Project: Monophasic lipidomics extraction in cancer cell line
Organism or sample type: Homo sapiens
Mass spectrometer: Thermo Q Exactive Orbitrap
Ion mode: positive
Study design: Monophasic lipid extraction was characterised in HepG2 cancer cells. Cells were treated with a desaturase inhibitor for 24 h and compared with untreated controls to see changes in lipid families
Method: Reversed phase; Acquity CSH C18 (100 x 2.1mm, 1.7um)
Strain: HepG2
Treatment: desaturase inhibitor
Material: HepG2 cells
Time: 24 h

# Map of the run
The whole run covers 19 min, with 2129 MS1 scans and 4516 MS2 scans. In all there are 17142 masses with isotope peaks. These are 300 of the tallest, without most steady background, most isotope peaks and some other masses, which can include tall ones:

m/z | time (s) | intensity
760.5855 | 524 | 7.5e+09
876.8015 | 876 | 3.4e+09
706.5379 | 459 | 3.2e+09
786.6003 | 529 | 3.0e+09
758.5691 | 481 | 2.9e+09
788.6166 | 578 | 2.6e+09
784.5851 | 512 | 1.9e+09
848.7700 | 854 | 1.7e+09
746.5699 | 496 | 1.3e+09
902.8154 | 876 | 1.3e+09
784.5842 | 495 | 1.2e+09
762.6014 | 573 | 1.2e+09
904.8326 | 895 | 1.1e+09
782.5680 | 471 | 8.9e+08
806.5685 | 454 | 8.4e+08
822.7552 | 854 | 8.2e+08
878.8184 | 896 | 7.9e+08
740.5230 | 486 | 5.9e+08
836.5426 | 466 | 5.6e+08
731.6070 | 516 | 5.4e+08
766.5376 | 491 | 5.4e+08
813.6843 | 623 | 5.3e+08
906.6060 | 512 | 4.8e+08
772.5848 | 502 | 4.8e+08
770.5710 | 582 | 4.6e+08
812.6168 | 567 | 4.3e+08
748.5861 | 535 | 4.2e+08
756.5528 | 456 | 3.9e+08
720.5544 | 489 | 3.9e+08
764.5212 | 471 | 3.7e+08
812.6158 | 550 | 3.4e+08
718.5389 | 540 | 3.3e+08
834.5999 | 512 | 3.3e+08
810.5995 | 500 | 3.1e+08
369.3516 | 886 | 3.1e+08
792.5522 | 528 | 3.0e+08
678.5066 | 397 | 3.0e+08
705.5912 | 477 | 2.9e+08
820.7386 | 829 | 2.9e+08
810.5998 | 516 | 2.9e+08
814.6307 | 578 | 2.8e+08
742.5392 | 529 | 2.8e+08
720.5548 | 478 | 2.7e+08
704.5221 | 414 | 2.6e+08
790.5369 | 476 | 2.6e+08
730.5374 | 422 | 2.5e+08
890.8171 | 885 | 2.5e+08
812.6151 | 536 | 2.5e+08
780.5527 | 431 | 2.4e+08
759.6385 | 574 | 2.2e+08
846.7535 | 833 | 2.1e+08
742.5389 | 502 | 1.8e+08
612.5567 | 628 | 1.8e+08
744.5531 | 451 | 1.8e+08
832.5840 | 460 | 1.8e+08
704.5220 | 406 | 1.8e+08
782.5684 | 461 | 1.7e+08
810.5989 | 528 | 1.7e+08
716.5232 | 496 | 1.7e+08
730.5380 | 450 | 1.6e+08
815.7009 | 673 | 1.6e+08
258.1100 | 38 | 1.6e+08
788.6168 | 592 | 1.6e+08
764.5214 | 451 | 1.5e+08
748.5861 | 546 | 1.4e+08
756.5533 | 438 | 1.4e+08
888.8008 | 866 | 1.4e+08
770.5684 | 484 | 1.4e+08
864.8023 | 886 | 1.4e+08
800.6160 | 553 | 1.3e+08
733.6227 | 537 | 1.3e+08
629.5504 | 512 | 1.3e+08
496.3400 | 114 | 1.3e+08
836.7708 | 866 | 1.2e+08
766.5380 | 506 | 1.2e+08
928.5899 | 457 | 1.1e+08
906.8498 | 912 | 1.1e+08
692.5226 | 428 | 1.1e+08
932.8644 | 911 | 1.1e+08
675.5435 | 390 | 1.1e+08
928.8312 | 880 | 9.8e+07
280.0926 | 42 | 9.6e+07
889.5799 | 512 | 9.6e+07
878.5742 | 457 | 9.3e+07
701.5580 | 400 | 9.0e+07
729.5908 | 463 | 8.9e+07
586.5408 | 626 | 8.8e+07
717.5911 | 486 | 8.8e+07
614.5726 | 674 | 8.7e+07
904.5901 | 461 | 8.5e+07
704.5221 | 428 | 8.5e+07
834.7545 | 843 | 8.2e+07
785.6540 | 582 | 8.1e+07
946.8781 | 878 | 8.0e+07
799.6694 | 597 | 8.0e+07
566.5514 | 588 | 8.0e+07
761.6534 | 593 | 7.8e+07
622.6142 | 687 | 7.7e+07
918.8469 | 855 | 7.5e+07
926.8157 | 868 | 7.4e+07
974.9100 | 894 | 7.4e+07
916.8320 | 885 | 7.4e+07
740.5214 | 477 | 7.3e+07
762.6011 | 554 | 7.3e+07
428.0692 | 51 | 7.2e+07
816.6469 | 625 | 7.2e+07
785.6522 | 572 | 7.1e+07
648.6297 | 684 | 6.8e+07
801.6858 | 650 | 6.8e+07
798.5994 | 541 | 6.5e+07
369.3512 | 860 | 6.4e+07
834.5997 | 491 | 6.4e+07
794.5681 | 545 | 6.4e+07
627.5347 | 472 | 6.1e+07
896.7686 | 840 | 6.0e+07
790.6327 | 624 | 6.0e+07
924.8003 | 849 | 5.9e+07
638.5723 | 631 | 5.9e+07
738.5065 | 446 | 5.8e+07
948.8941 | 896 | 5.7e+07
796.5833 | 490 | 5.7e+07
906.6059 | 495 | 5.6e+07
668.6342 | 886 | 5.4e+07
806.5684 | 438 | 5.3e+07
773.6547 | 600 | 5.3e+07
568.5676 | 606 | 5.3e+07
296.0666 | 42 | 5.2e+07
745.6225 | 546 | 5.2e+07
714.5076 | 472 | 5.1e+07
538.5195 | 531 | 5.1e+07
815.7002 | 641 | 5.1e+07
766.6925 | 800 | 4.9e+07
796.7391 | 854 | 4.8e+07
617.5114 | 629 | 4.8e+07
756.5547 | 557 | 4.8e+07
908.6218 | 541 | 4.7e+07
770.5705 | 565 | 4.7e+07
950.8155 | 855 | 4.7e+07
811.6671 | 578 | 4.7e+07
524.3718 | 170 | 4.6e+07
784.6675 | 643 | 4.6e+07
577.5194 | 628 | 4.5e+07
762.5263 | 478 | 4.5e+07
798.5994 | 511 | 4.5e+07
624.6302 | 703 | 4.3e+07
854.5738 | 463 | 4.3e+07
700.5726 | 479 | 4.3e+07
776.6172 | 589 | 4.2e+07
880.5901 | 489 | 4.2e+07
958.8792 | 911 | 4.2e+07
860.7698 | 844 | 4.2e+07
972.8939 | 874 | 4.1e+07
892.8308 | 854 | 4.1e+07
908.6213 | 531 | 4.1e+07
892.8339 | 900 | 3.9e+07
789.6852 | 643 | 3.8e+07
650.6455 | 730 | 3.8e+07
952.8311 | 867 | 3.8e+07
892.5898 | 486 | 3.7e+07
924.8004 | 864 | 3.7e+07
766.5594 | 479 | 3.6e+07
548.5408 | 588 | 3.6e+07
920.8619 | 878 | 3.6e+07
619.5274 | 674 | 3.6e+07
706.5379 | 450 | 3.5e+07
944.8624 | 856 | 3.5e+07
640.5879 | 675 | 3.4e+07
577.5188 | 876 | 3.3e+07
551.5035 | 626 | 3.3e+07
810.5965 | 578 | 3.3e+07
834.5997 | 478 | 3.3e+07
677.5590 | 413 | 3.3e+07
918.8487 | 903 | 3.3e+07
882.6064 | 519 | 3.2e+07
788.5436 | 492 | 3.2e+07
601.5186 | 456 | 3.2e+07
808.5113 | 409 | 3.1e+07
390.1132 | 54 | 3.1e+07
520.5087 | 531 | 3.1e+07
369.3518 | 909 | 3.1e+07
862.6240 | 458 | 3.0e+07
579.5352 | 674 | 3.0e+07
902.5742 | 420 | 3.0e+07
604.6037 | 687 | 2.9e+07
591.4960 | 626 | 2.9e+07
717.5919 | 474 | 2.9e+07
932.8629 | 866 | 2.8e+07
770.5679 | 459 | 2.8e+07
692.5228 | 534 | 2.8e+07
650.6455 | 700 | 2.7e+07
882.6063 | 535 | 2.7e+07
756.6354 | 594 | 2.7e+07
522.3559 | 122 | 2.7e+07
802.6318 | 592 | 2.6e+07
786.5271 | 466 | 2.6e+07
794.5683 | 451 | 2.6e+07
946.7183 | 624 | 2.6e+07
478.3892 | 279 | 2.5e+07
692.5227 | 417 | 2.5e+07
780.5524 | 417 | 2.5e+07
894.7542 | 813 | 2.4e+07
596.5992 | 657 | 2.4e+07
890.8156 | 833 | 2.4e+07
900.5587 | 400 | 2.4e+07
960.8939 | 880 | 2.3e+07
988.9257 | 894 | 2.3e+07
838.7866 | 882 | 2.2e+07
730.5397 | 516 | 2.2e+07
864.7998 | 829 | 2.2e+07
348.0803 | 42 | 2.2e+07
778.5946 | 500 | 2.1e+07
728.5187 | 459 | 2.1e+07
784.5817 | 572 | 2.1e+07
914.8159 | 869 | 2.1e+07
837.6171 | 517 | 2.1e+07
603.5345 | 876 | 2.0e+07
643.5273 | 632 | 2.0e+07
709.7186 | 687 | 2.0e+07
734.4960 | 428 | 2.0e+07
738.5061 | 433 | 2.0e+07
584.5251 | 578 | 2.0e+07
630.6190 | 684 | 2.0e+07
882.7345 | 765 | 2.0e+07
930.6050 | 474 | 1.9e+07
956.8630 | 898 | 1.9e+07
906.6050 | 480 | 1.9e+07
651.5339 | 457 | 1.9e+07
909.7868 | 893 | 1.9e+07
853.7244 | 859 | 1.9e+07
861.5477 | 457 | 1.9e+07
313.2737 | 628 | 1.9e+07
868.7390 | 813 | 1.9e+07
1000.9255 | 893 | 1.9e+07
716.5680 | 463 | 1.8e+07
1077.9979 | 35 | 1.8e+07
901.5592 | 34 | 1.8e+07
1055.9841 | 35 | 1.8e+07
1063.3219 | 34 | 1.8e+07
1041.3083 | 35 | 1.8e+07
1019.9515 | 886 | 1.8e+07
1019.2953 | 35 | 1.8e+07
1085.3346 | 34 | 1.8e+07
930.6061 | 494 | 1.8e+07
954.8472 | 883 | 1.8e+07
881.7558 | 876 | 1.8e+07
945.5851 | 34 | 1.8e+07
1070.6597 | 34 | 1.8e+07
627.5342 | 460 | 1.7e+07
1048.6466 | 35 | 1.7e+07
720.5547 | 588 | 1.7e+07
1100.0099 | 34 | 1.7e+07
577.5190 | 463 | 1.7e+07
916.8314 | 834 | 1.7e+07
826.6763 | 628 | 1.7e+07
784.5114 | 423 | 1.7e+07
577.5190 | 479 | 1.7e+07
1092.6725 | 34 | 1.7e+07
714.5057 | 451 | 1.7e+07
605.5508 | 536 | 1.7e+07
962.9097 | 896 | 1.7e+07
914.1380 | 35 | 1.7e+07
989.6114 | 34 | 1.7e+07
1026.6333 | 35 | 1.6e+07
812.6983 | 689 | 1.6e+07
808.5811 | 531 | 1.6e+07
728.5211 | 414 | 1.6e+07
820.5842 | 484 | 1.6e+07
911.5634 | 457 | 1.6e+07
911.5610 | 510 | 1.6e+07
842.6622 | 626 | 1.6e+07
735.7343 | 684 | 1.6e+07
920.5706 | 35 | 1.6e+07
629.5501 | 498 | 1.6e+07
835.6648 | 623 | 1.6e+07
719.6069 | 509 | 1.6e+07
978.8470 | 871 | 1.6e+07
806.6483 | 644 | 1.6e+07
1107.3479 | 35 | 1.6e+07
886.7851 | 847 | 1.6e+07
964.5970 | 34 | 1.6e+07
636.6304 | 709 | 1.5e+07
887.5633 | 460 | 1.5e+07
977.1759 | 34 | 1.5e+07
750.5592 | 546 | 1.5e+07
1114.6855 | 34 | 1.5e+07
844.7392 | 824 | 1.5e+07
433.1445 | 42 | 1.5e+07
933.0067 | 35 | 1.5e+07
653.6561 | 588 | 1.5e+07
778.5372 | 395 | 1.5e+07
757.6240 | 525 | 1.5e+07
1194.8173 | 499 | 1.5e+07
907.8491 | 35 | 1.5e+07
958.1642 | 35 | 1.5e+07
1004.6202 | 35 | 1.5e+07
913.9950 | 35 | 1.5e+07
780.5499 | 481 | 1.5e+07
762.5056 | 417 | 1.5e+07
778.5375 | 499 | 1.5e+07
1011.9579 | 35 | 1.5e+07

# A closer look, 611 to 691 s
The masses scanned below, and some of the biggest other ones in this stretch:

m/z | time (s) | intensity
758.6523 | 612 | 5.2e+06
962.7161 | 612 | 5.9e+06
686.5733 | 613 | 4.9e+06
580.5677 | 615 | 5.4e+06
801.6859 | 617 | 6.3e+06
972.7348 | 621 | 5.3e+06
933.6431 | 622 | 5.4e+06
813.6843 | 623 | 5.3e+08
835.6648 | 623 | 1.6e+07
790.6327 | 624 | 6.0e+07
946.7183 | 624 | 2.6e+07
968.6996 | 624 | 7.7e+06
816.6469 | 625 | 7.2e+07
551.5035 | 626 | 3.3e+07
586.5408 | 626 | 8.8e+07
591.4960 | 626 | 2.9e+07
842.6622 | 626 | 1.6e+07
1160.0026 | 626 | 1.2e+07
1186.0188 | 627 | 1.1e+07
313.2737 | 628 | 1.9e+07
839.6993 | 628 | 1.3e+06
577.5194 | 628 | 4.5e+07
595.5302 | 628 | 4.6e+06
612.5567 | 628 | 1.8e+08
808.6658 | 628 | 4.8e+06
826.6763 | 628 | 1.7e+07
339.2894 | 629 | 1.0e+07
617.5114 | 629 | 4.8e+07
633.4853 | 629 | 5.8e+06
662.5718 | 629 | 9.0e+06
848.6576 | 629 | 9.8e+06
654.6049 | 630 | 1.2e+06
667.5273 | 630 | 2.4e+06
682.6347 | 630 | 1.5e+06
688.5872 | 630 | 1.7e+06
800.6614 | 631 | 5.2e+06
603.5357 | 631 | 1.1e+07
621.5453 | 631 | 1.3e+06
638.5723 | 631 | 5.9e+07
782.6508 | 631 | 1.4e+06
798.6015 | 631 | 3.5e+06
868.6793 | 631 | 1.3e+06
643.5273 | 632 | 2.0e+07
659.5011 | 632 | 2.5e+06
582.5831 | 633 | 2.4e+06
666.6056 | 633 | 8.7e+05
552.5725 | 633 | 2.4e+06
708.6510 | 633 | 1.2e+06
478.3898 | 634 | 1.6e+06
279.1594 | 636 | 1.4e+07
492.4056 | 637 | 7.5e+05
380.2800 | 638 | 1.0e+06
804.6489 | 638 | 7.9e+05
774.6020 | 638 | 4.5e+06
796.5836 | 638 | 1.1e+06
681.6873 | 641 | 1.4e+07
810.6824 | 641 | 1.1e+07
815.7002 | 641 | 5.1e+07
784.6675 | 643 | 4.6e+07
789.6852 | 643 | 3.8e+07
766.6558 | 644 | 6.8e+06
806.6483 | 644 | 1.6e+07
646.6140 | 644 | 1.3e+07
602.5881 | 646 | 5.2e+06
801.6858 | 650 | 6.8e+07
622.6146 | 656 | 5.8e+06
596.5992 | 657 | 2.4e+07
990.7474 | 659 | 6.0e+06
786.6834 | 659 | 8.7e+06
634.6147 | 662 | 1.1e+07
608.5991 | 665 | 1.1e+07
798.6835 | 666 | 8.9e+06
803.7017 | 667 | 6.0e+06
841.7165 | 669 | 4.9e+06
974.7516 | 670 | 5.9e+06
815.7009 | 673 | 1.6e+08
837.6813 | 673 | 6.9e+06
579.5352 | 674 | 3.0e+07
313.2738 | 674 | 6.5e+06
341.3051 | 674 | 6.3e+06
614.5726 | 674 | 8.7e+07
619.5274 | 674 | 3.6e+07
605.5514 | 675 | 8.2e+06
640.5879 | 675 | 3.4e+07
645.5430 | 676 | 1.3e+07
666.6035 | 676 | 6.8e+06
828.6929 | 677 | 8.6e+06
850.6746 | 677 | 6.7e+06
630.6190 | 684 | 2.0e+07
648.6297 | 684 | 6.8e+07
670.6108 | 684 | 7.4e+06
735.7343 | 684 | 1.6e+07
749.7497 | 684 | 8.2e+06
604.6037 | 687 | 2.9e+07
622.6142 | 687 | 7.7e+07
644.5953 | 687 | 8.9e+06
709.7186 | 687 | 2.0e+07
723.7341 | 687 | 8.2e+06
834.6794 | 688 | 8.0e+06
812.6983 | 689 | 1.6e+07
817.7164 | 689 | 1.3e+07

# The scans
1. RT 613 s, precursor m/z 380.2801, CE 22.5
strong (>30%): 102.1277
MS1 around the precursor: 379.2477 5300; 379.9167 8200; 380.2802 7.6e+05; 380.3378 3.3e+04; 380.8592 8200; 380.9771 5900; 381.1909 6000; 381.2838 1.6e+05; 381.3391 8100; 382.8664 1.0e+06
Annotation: Best ion formula, uncertain: C22H38NO4+.
Assigned peaks:
- 102.1277 C6H16N+

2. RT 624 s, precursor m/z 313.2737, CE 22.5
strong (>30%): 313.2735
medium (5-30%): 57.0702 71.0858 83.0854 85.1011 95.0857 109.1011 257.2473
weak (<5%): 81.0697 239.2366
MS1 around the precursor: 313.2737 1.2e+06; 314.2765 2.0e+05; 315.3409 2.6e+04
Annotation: Ion formula C19H37O3+; adduct and structure open. Likely class: Glycerolipids. Possibly formed in the source.
Assigned peaks:
- 57.0702 C4H9+
- 71.0858 C5H11+
- 81.0697 C6H9+
- 83.0854 C6H11+
- 85.1011 C6H13+
- 95.0857 C7H11+
- 109.1011 C8H13+
- 239.2366 C16H31O+ loss of C3H6O2
- 257.2473 C16H33O2+ loss of C3H4O
- 313.2735 C19H37O3+ (precursor)

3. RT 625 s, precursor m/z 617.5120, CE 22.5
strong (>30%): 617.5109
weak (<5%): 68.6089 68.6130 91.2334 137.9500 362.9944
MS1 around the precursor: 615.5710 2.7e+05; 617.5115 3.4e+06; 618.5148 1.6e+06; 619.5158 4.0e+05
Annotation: Ion formula C37H70NaO5+; adduct and structure open. This ion alone may not settle the call.

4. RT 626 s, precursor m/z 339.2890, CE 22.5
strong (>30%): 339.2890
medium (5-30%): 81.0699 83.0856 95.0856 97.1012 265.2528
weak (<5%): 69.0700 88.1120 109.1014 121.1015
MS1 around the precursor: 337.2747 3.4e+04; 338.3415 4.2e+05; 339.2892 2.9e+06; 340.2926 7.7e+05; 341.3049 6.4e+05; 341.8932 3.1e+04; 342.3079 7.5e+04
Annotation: Ion formula C21H39O3+; adduct and structure open. Likely class: Glycerolipids. Possibly formed in the source.
Assigned peaks:
- 69.0700 C5H9+
- 81.0699 C6H9+
- 83.0856 C6H11+
- 95.0856 C7H11+
- 97.1012 C7H13+
- 109.1014 C8H13+
- 121.1015 C9H13+
- 265.2528 C18H33O+ loss of C3H6O2
- 339.2890 C21H39O3+ (precursor)

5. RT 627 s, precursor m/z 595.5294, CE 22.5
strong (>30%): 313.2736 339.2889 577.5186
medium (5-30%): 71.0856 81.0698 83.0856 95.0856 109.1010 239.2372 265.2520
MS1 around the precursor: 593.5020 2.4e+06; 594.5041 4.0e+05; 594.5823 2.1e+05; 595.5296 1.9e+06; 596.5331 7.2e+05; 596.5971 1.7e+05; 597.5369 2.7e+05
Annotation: Appears at about the same time as scan 3, and together they fit one molecule, C37H70O5, as [M+Na]+ there and [M+H]+ here. So this ion is probably C37H71O5+.
Assigned peaks:
- 71.0856 C5H11+
- 81.0698 C6H9+
- 83.0856 C6H11+
- 95.0856 C7H11+
- 109.1010 C8H13+
- 239.2372 C16H31O+
- 265.2520 C18H33O+
- 313.2736 C19H37O3+
- 339.2889 C21H39O3+
- 577.5186 C37H69O4+ loss of H2O

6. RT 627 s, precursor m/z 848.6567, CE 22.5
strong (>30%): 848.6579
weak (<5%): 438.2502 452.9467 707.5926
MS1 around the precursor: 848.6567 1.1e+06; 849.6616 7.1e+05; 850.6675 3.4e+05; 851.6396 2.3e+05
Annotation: Lipid HexCer 42:2;O3 (C48H91NO9, [M+Na]+); chains and positions are not fixed. This ion alone may not settle the call.
Assigned peaks:
- 438.2502 C23H36NO7+
- 848.6579 C48H91NNaO9+ (precursor)

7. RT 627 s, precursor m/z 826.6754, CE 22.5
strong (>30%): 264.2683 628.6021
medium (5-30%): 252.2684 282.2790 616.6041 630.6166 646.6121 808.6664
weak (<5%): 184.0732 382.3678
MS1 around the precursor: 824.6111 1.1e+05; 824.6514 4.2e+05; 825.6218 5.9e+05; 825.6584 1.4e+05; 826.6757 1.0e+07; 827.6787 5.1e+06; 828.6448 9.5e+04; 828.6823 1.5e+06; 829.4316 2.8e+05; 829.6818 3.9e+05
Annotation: Comes out with scan 6, and together they fit one molecule, C48H91NO9, as [M+Na]+ there and [M+H]+ here. Lipid HexCer 42:2;O3 (C48H91NO9, [M+H]+); chains and positions are not fixed.
Assigned peaks:
- 252.2684 C17H34N+
- 264.2683 C18H34N+
- 282.2790 C18H36NO+
- 616.6041 C41H78NO2+
- 628.6021 C42H78NO2+
- 630.6166 C42H80NO2+
- 646.6121 C42H80NO3+
- 808.6664 C48H90NO8+ loss of H2O

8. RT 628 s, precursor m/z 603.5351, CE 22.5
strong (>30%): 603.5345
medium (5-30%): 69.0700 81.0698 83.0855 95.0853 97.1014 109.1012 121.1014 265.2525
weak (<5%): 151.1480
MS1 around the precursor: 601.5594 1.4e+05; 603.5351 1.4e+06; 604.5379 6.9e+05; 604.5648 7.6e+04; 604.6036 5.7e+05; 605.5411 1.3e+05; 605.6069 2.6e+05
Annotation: Ion formula C39H71O4+; adduct and structure open.
Assigned peaks:
- 69.0700 C5H9+
- 81.0698 C6H9+
- 83.0855 C6H11+
- 95.0853 C7H11+
- 97.1014 C7H13+
- 109.1012 C8H13+
- 121.1014 C9H13+
- 151.1480 C11H19+
- 265.2525 C18H33O+
- 603.5345 C39H71O4+ (precursor)

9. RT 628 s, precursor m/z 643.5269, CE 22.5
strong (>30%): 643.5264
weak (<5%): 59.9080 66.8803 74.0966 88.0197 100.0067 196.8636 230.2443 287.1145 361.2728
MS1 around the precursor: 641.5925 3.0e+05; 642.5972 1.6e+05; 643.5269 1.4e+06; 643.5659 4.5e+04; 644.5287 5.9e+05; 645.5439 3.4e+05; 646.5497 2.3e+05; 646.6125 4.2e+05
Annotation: Ion formula C39H72NaO5+; adduct and structure open. This ion alone may not settle the call.

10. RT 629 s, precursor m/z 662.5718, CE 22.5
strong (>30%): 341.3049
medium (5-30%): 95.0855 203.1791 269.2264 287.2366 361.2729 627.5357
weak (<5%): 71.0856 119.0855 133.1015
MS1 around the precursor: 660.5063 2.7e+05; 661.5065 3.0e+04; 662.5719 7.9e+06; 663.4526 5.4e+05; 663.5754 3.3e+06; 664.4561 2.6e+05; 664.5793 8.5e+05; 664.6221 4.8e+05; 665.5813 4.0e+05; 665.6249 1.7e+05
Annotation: diacylglycerol; DG 18:0_20:4; C41H72O5; [M+NH4]+.
Assigned peaks:
- 71.0856 C5H11+
- 95.0855 C7H11+
- 119.0855 C9H11+
- 133.1015 C10H13+
- 203.1791 C15H23+
- 269.2264 C20H29+
- 287.2366 C20H31O+
- 341.3049 C21H41O3+
- 361.2729 C23H37O3+
- 627.5357 C41H71O4+ loss of H2O + NH3

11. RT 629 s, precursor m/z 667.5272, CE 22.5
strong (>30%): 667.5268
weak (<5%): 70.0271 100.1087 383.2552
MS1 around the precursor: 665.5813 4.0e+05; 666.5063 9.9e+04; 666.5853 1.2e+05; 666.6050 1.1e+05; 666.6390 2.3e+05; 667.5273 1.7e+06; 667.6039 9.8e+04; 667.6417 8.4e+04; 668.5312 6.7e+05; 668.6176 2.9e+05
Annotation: Elutes with scan 10, and the two masses fit one molecule, C41H72O5, as [M+NH4]+ there and [M+Na]+ here. The ion is then C41H72NaO5+.

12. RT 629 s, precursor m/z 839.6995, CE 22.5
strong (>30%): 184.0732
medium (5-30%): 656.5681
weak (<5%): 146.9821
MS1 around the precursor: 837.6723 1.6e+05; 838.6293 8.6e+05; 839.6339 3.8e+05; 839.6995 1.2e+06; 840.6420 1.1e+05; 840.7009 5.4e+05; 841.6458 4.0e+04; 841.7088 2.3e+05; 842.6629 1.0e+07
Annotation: Likely formula C49H95N2O6P ([M+H]+, ion C49H96N2O6P+).
Assigned peaks:
- 184.0732 C5H15NO4P+

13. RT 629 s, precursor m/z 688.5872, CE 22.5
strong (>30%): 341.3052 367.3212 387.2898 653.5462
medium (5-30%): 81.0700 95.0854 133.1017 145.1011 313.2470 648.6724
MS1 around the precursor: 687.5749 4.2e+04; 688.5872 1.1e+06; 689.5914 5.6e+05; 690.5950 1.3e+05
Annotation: Level 3: DG 40:5 | C43H74O5 | [M+NH4]+. Only the total of carbons and double bonds is known.
Assigned peaks:
- 81.0700 C6H9+
- 95.0854 C7H11+
- 133.1017 C10H13+
- 145.1011 C11H13+
- 341.3052 C21H41O3+
- 367.3212 C23H43O3+
- 387.2898 C25H39O3+

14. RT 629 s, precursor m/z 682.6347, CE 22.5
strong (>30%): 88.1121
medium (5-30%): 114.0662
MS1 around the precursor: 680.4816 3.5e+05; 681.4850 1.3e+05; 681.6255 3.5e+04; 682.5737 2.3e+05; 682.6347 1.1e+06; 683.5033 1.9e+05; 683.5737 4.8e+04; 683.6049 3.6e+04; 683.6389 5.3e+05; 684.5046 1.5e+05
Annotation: Best ion formula, uncertain: C42H84NO5+.
Assigned peaks:
- 88.1121 C5H14N+

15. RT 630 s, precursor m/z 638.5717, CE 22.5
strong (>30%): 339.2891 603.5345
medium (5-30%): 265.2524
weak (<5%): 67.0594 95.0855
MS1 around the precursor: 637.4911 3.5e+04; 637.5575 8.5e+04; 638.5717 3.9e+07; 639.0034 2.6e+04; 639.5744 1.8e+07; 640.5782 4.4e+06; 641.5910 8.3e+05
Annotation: Appears at about the same time as scan 9, and together they fit one molecule, C39H72O5, as [M+Na]+ there and [M+NH4]+ here. Fragments are those of a diacylglycerol. Mass fits DG 18:1_18:1, C39H72O5, as [M+NH4]+.
Assigned peaks:
- 265.2524 C18H33O+
- 339.2891 C21H39O3+
- 603.5345 C39H71O4+ loss of H2O + NH3

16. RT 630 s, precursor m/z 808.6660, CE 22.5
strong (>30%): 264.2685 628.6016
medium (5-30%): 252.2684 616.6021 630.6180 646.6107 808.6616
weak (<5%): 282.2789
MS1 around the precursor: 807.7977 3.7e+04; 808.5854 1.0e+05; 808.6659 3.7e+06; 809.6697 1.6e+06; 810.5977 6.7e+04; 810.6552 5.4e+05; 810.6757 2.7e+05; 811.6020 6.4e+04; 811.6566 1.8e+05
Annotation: HexCer 18:1;O2/24:2, C48H89NO8, [M+H]+; hexosylceramide by its class-specific fragments.
Assigned peaks:
- 252.2684 C17H34N+
- 264.2685 C18H34N+
- 282.2789 C18H36NO+
- 616.6021 C41H78NO2+
- 628.6016 C42H78NO2+
- 630.6180 C42H80NO2+
- 646.6107 C42H80NO3+
- 808.6616 C48H90NO8+ (precursor)

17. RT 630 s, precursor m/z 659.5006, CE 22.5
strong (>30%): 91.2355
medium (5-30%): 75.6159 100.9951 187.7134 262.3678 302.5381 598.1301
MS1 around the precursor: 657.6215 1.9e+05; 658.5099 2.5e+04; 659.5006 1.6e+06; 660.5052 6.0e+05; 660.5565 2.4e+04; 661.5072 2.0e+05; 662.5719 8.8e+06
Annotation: Appears at about the same time as scan 15, and the two masses fit one molecule, C39H72O5, as [M+NH4]+ there and [M+K]+ here. The ion is then C39H72KO5+.

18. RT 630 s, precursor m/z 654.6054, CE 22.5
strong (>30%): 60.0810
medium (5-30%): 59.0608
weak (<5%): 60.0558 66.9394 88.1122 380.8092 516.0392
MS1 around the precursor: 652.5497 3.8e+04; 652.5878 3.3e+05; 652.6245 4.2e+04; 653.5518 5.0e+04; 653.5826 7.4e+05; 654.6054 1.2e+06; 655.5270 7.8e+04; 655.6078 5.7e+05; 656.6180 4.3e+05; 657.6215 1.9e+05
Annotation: By mass alone: 60.0810 C3H10N+, 59.0608 C2H7N2+. Ranked ion formulas (unconfirmed): C41H76N5O+ 0.19. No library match.

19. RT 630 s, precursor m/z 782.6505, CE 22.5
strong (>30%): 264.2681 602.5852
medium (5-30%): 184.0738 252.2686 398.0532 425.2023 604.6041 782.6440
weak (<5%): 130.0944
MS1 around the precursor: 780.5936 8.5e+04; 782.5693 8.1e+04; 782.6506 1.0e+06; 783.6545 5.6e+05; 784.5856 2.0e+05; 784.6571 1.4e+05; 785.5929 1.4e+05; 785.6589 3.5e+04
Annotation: Fragments are those of a hexosylceramide. Mass fits HexCer 18:1;O2/22:1, C46H87NO8, as [M+H]+.
Assigned peaks:
- 252.2686 C17H34N+
- 264.2681 C18H34N+
- 602.5852 C40H76NO2+
- 604.6041 C40H78NO2+
- 782.6440 C46H88NO8+ (precursor)

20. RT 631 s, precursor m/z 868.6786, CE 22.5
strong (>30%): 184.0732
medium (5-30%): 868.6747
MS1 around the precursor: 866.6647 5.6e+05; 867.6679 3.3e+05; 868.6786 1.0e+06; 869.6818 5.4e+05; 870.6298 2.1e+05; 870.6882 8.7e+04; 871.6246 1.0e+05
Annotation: Likely the lipid PC 42:3 (C50H94NO8P, [M+H]+).
Assigned peaks:
- 184.0732 C5H15NO4P+
- 868.6747 C50H95NO8P+ (precursor)

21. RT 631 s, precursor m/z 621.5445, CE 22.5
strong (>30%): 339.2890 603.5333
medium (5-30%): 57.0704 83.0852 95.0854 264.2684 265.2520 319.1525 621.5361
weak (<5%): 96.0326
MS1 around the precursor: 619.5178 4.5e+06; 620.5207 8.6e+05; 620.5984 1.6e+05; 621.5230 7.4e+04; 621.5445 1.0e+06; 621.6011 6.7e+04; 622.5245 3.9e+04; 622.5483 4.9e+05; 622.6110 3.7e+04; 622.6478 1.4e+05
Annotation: Comes out with scan 15, and together they fit one molecule, C39H72O5, as [M+NH4]+ there and [M+H]+ here. That would make the ion C39H73O5+.
Assigned peaks:
- 57.0704 C4H9+
- 83.0852 C6H11+
- 95.0854 C7H11+
- 265.2520 C18H33O+
- 339.2890 C21H39O3+
- 603.5333 C39H71O4+ loss of H2O

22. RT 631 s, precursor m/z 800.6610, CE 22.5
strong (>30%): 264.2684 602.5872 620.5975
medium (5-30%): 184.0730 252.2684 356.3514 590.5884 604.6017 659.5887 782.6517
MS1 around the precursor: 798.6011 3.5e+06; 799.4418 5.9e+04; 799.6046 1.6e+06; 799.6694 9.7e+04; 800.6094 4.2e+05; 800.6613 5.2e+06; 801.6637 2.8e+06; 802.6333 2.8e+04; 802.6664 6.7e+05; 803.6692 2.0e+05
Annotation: Likely formula C46H89NO9 ([M+H]+, ion C46H90NO9+). Likely class: Fatty Acyls.
Assigned peaks:
- 252.2684 C17H34N+
- 264.2684 C18H34N+
- 356.3514 C22H46NO2+
- 590.5884 C39H76NO2+
- 602.5872 C40H76NO2+
- 604.6017 C40H78NO2+
- 620.5975 C40H78NO3+
- 782.6517 C46H88NO8+ loss of H2O

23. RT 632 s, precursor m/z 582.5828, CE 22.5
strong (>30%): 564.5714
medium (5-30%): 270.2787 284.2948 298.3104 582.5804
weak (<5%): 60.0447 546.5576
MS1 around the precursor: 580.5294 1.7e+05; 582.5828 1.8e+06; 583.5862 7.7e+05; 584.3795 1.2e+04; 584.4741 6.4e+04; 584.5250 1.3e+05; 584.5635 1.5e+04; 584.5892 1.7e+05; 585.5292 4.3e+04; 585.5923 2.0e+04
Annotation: A weak lead: Cer 37:0;O2, C37H75NO3, [M+H]+.
Assigned peaks:
- 270.2787 C17H36NO+
- 284.2948 C18H38NO+
- 298.3104 C19H40NO+
- 564.5714 C37H74NO2+ loss of H2O
- 582.5804 C37H76NO3+ (precursor)

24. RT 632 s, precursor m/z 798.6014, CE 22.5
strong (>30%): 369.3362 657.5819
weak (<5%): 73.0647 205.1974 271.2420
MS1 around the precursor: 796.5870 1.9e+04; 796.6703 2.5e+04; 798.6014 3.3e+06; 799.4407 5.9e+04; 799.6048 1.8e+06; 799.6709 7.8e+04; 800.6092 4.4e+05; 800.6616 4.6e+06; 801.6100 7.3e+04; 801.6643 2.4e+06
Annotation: PE 40:3, C45H84NO8P, [M+H]+; phosphatidylethanolamine by its class-specific fragments. Sum composition; the individual chains are not resolved.
Assigned peaks:
- 369.3362 C23H45O3+
- 657.5819 C43H77O4+

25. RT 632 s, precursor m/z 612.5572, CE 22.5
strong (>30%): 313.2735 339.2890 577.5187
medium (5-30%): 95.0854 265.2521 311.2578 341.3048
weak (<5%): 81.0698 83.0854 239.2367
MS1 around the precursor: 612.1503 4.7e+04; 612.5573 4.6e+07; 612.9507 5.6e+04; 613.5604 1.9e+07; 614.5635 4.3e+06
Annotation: Appears at about the same time as scan 3, and the two masses fit one molecule, C37H70O5, as [M+Na]+ there and [M+NH4]+ here. DG 16:0_18:1, C37H70O5, [M+NH4]+; diacylglycerol by its class-specific fragments.
Assigned peaks:
- 95.0854 C7H11+
- 239.2367 C16H31O+
- 265.2521 C18H33O+
- 311.2578 C19H35O3+
- 313.2735 C19H37O3+
- 339.2890 C21H39O3+
- 341.3048 C21H41O3+
- 577.5187 C37H69O4+ loss of H2O + NH3

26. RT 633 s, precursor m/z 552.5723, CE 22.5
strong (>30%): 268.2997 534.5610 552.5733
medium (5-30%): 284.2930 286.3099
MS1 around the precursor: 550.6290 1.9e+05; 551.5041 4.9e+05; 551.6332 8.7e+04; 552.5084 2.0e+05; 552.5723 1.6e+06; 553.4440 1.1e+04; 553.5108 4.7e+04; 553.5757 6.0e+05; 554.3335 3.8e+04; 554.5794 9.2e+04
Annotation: Likely formula C36H73NO2 ([M+H]+, ion C36H74NO2+).
Assigned peaks:
- 268.2997 C18H38N+
- 286.3099 C18H40NO+
- 534.5610 C36H72NO+ loss of H2O
- 552.5733 C36H74NO2+ (precursor)

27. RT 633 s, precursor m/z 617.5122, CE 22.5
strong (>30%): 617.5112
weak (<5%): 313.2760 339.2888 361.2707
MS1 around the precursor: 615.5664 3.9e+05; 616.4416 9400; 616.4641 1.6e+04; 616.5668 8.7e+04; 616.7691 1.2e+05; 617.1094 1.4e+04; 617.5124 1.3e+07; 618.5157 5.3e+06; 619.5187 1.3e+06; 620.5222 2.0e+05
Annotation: Elutes with scan 25, and together they fit one molecule, C37H70O5, as [M+NH4]+ there and [M+Na]+ here. The ion is then C37H70NaO5+.
Assigned peaks:
- 361.2707 C21H38NaO3+
- 617.5112 C37H70NaO5+ (precursor)

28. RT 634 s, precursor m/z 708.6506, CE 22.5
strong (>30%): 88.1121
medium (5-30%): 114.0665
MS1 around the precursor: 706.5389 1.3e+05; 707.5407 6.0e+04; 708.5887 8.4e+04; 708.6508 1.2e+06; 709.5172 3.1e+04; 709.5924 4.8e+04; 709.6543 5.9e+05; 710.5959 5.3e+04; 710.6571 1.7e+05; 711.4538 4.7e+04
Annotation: Best ion formula, uncertain: C44H86NO5+.
Assigned peaks:
- 88.1121 C5H14N+

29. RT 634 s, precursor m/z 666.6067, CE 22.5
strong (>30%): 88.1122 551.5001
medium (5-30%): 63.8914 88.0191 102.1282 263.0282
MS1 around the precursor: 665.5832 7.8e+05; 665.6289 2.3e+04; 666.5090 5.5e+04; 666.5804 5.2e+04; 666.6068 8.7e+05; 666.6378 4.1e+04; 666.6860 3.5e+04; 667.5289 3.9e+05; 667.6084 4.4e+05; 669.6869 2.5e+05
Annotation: By mass alone: 102.1282 C6H16N+, 88.1122 C5H14N+. Formula: undetermined. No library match.

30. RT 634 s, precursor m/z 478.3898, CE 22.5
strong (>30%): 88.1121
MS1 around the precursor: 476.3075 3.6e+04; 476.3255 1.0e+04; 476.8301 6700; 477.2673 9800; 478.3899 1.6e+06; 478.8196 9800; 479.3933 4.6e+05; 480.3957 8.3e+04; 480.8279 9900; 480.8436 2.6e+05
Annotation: Ion formula C29H52NO4+; adduct and structure open.
Assigned peaks:
- 88.1121 C5H14N+

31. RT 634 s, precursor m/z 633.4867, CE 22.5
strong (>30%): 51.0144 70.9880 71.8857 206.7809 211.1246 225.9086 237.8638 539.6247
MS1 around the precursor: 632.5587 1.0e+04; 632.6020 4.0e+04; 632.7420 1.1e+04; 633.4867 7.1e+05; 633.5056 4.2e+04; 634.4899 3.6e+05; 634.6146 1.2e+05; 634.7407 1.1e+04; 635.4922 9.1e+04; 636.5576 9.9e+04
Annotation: Comes out with scan 25, and the two masses fit one molecule, C37H70O5, as [M+NH4]+ there and [M+K]+ here. The ion is then C37H70KO5+.

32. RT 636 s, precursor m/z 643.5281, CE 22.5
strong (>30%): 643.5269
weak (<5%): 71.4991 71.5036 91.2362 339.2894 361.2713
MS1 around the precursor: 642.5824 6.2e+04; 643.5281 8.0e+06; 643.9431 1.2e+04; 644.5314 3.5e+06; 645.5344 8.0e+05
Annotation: Elutes with scan 15, and together they fit one molecule, C39H72O5, as [M+NH4]+ there and [M+Na]+ here. That would make the ion C39H72NaO5+.

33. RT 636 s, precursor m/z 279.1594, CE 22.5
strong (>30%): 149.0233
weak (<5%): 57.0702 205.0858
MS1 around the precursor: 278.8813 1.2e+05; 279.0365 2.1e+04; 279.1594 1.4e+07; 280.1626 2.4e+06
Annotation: Ion formula C16H23O4+; adduct and structure open.
Assigned peaks:
- 149.0233 C8H5O3+
Chance of each structure for C16H22O4 [M+H]+:
- Dibutyl phthalate, CCCCOC(=O)c1ccccc1C(=O)OCCCC: 0.44
- Diisobutyl phthalate, CC(C)COC(=O)c1ccccc1C(=O)OCC(C)C: 0.06
- Butyl isobutyl phthalate, CCCCOC(=O)c1ccccc1C(=O)OCC(C)C: 0.06
- Octyl hydrogen phthalate, CCCCCCCCOC(=O)c1ccccc1C(=O)O: 0.04
- something else: 0.40

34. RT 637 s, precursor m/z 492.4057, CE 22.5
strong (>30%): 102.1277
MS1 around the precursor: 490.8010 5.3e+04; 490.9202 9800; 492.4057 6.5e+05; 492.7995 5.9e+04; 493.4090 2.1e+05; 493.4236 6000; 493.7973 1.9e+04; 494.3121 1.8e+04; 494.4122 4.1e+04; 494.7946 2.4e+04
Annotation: Best ion formula, uncertain: C30H54NO4+.
Assigned peaks:
- 102.1277 C6H16N+

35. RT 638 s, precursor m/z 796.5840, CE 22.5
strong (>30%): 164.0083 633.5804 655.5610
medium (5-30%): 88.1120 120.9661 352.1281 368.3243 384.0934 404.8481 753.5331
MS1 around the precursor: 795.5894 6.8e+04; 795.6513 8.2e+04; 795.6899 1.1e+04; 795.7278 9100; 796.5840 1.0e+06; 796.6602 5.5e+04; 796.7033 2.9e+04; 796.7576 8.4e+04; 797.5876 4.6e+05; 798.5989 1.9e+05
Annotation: Best ion formula, uncertain: C43H84NNaO8P+. Likely class: Glycerophospholipids.
Assigned peaks:
- 88.1120 C5H14N+
- 164.0083 C2H8NNaO4P+
- 655.5610 C41H76NaO4+

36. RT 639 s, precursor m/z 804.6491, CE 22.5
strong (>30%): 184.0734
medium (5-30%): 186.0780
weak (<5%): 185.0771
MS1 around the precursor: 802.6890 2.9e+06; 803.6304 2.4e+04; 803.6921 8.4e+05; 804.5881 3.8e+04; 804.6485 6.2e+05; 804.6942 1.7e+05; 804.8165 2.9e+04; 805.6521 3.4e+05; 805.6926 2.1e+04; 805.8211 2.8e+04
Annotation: PC 37:0, C45H90NO8P, [M+H]+; phosphatidylcholine by its class-specific fragments.
Assigned peaks:
- 184.0734 C5H15NO4P+

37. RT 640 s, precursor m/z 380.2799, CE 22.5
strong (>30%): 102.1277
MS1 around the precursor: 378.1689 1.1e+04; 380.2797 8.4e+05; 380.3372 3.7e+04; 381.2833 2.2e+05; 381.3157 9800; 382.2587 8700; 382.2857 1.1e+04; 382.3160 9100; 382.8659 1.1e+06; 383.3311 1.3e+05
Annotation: Best ion formula, uncertain: C22H38NO4+. A better scan would help confirm this.
Assigned peaks:
- 102.1277 C6H16N+

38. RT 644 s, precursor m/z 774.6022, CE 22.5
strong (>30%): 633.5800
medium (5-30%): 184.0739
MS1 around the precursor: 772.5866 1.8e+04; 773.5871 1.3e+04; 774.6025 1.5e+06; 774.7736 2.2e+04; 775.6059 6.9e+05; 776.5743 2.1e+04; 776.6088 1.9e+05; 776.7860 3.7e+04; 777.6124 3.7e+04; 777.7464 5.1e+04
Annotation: Ion formula C43H85NO8P+; adduct and structure open. Likely class: Glycerophospholipids.
Assigned peaks:
- 184.0739 C5H15NO4P+
- 633.5800 C41H77O4+

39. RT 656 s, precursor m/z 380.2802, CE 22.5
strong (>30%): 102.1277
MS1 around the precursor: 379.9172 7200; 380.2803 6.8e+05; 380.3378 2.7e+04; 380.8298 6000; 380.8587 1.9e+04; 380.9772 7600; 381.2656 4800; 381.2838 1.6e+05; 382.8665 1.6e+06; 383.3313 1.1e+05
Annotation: Best ion formula, uncertain: C22H38NO4+.
Assigned peaks:
- 102.1277 C6H16N+

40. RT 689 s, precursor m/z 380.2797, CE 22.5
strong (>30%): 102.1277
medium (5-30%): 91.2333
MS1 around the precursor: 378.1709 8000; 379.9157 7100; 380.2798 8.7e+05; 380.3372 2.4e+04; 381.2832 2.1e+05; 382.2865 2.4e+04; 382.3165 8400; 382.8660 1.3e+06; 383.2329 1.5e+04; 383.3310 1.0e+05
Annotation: Ion formula C22H38NO4+; adduct and structure open.
Assigned peaks:
- 102.1277 C6H16N+

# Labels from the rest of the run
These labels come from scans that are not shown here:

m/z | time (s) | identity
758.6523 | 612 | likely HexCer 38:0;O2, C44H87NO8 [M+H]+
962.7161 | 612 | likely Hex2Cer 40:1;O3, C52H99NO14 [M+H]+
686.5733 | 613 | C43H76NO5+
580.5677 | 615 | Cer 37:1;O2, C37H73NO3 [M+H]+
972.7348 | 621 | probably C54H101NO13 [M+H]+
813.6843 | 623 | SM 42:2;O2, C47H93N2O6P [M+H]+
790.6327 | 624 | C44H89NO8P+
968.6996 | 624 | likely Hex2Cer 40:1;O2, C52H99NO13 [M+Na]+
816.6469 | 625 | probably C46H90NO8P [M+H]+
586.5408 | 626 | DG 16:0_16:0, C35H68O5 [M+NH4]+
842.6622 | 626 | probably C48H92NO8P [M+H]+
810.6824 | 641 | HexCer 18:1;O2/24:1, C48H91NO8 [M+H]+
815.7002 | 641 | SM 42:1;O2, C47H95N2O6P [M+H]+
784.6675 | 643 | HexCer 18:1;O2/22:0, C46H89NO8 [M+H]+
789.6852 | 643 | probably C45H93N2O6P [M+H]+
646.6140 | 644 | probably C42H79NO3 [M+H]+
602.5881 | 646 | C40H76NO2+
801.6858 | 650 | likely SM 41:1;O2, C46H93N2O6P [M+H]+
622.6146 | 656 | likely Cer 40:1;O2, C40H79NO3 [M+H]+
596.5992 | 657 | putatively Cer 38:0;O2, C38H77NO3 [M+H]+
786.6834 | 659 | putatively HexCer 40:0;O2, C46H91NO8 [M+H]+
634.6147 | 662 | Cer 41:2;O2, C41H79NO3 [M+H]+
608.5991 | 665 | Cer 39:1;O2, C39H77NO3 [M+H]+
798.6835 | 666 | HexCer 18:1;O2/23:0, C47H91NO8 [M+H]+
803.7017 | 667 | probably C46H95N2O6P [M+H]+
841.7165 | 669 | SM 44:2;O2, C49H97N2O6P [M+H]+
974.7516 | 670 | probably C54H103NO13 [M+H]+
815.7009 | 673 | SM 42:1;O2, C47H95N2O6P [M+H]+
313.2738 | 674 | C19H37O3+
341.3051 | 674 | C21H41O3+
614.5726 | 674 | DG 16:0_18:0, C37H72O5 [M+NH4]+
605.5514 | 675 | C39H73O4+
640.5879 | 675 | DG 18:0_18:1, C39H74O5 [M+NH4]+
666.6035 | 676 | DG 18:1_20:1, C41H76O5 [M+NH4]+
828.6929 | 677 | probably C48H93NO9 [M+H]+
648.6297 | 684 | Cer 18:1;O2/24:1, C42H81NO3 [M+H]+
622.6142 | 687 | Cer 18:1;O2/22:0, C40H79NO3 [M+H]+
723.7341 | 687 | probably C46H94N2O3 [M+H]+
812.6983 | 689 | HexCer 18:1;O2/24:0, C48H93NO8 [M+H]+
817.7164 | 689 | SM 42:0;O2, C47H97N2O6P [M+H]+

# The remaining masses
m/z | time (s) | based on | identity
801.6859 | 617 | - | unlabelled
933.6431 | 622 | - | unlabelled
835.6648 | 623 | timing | probably [M+Na]+ of the molecule that gives 813.6843 (SM 42:2;O2)
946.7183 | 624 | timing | probably [M+H]+ of the molecule that gives 968.6996 (likely Hex2Cer 40:1;O2)
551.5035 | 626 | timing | probably [M+H-H2O]+ of the molecule that gives 586.5408 (DG 16:0_16:0)
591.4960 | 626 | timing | probably [M+Na]+ of the molecule that gives 586.5408 (DG 16:0_16:0)
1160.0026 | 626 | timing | probably [2M+Na]+ of the molecule that gives 586.5408 (DG 16:0_16:0)
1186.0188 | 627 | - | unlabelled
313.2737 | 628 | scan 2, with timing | C19H37O3+, probably an in-source fragment of the molecule that gives 612.5567 (DG 16:0_18:1)
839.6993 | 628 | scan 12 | probably C49H95N2O6P [M+H]+
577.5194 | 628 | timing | probably [M+H-H2O]+ of the molecule that gives 612.5567 (DG 16:0_18:1)
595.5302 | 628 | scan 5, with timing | probably [M+H]+ of the molecule that gives 612.5567 (DG 16:0_18:1)
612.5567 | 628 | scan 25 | DG 16:0_18:1, C37H70O5 [M+NH4]+
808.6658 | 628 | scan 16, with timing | HexCer 18:1;O2/24:2, C48H89NO8 [M+H]+, though it may just be [M+H-H2O]+ of the molecule that gives 826.6763 (HexCer 42:2;O3)
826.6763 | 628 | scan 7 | HexCer 42:2;O3, C48H91NO9 [M+H]+
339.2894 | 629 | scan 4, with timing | C21H39O3+, probably an in-source fragment of the molecule that gives 612.5567 (DG 16:0_18:1)
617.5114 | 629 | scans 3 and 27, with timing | probably [M+Na]+ of the molecule that gives 612.5567 (DG 16:0_18:1)
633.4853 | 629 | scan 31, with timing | probably [M+K]+ of the molecule that gives 612.5567 (DG 16:0_18:1)
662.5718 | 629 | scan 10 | DG 18:0_20:4, C41H72O5 [M+NH4]+
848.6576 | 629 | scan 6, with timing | probably [M+Na]+ of the molecule that gives 826.6763 (HexCer 42:2;O3)
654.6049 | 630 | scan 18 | unlabelled
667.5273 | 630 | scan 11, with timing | probably [M+Na]+ of the molecule that gives 662.5718 (DG 18:0_20:4)
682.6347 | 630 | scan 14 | tentatively C42H84NO5+
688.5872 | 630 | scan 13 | DG 40:5, C43H74O5 [M+NH4]+
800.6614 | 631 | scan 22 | probably C46H89NO9 [M+H]+
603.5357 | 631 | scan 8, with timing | probably [M+H-H2O]+ of the molecule that gives 638.5723 (DG 18:1_18:1)
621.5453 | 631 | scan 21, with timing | probably [M+H]+ of the molecule that gives 638.5723 (DG 18:1_18:1)
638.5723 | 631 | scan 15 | DG 18:1_18:1, C39H72O5 [M+NH4]+
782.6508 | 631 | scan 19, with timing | HexCer 18:1;O2/22:1, C46H87NO8 [M+H]+, though it may just be [M+H-H2O]+ of the molecule that gives 800.6614 (C46H89NO9)
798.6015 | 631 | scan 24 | PE 40:3, C45H84NO8P [M+H]+
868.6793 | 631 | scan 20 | likely PC 42:3, C50H94NO8P [M+H]+
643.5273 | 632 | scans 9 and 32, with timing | probably [M+Na]+ of the molecule that gives 638.5723 (DG 18:1_18:1)
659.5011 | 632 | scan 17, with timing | probably [M+K]+ of the molecule that gives 638.5723 (DG 18:1_18:1)
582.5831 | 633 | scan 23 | tentatively Cer 37:0;O2, C37H75NO3 [M+H]+
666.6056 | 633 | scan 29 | unlabelled
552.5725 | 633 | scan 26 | probably C36H73NO2 [M+H]+
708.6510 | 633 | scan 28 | tentatively C44H86NO5+
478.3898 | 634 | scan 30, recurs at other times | C29H52NO4+ (perhaps background, or a peak's tail)
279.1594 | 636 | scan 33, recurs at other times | C16H23O4+ (perhaps background, or a peak's tail)
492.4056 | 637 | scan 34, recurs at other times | tentatively C30H54NO4+ (perhaps background, or a peak's tail)
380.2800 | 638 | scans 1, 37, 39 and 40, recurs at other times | tentatively C22H38NO4+ (perhaps background, or a peak's tail)
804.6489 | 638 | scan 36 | PC 37:0, C45H90NO8P [M+H]+
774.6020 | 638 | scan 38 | C43H85NO8P+
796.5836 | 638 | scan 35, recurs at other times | tentatively C43H84NNaO8P+ (perhaps background, or a peak's tail)
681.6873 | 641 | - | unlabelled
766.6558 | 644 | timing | probably [M+H-H2O]+ of the molecule that gives 784.6675 (HexCer 18:1;O2/22:0)
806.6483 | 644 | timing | probably [M+Na]+ of the molecule that gives 784.6675 (HexCer 18:1;O2/22:0)
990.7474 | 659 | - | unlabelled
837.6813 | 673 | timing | probably [M+Na]+ of the molecule that gives 815.7009 (SM 42:1;O2)
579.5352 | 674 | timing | probably [M+H-H2O]+ of the molecule that gives 614.5726 (DG 16:0_18:0)
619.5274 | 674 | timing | probably [M+Na]+ of the molecule that gives 614.5726 (DG 16:0_18:0)
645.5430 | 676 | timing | probably [M+Na]+ of the molecule that gives 640.5879 (DG 18:0_18:1)
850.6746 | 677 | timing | probably [M+Na]+ of the molecule that gives 828.6929 (C48H93NO9)
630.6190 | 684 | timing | probably [M+H-H2O]+ of the molecule that gives 648.6297 (Cer 18:1;O2/24:1)
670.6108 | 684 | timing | probably [M+Na]+ of the molecule that gives 648.6297 (Cer 18:1;O2/24:1)
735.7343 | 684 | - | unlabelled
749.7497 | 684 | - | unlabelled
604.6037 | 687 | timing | probably [M+H-H2O]+ of the molecule that gives 622.6142 (Cer 18:1;O2/22:0)
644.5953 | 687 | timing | probably [M+Na]+ of the molecule that gives 622.6142 (Cer 18:1;O2/22:0)
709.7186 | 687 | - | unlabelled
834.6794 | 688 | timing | probably [M+Na]+ of the molecule that gives 812.6983 (HexCer 18:1;O2/24:0)

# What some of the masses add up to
- At 623 s, 2 masses probably come from one molecule, SM 42:2;O2 (C47H93N2O6P): 813.6843 [M+H]+ and 835.6648 [M+Na]+.
- At 624 s, 2 masses probably come from one molecule, likely Hex2Cer 40:1;O2 (C52H99NO13): 968.6996 [M+Na]+ and 946.7183 [M+H]+.
- At 626 s, 4 masses probably come from one molecule, DG 16:0_16:0 (C35H68O5): 586.5408 [M+NH4]+, 591.4960 [M+Na]+, 551.5035 [M+H-H2O]+ and 1160.0026 [2M+Na]+.
- At 628 s, 7 masses probably come from one molecule, DG 16:0_18:1 (C37H70O5): 612.5567 [M+NH4]+, 595.5302 [M+H]+, 617.5114 [M+Na]+, 633.4853 [M+K]+, 577.5194 [M+H-H2O]+, 313.2737 fragment and 339.2894 fragment.
- At 628 s, 2 masses probably come from one molecule, HexCer 42:2;O3 (C48H91NO9): 826.6763 [M+H]+ and 848.6576 [M+Na]+.
- At 629 s, 2 masses probably come from one molecule, DG 18:0_20:4 (C41H72O5): 662.5718 [M+NH4]+ and 667.5273 [M+Na]+.
- At 631 s, 5 masses probably come from one molecule, DG 18:1_18:1 (C39H72O5): 638.5723 [M+NH4]+, 621.5453 [M+H]+, 643.5273 [M+Na]+, 659.5011 [M+K]+ and 603.5357 [M+H-H2O]+.
- At 643 s, 3 masses probably come from one molecule, HexCer 18:1;O2/22:0 (C46H89NO8): 784.6675 [M+H]+, 806.6483 [M+Na]+ and 766.6558 [M+H-H2O]+.
- At 673 s, 2 masses probably come from one molecule, SM 42:1;O2 (C47H95N2O6P): 815.7009 [M+H]+ and 837.6813 [M+Na]+.
- At 674 s, 3 masses probably come from one molecule, DG 16:0_18:0 (C37H72O5): 614.5726 [M+NH4]+, 619.5274 [M+Na]+ and 579.5352 [M+H-H2O]+.
- At 675 s, 2 masses probably come from one molecule, DG 18:0_18:1 (C39H74O5): 640.5879 [M+NH4]+ and 645.5430 [M+Na]+.
- At 677 s, 2 masses probably come from one molecule, C48H93NO9: 828.6929 [M+H]+ and 850.6746 [M+Na]+.
- At 684 s, 3 masses probably come from one molecule, Cer 18:1;O2/24:1 (C42H81NO3): 648.6297 [M+H]+, 670.6108 [M+Na]+ and 630.6190 [M+H-H2O]+.
- At 687 s, 3 masses probably come from one molecule, Cer 18:1;O2/22:0 (C40H79NO3): 622.6142 [M+H]+, 644.5953 [M+Na]+ and 604.6037 [M+H-H2O]+.
- At 689 s, 2 masses probably come from one molecule, HexCer 18:1;O2/24:0 (C48H93NO8): 812.6983 [M+H]+ and 834.6794 [M+Na]+.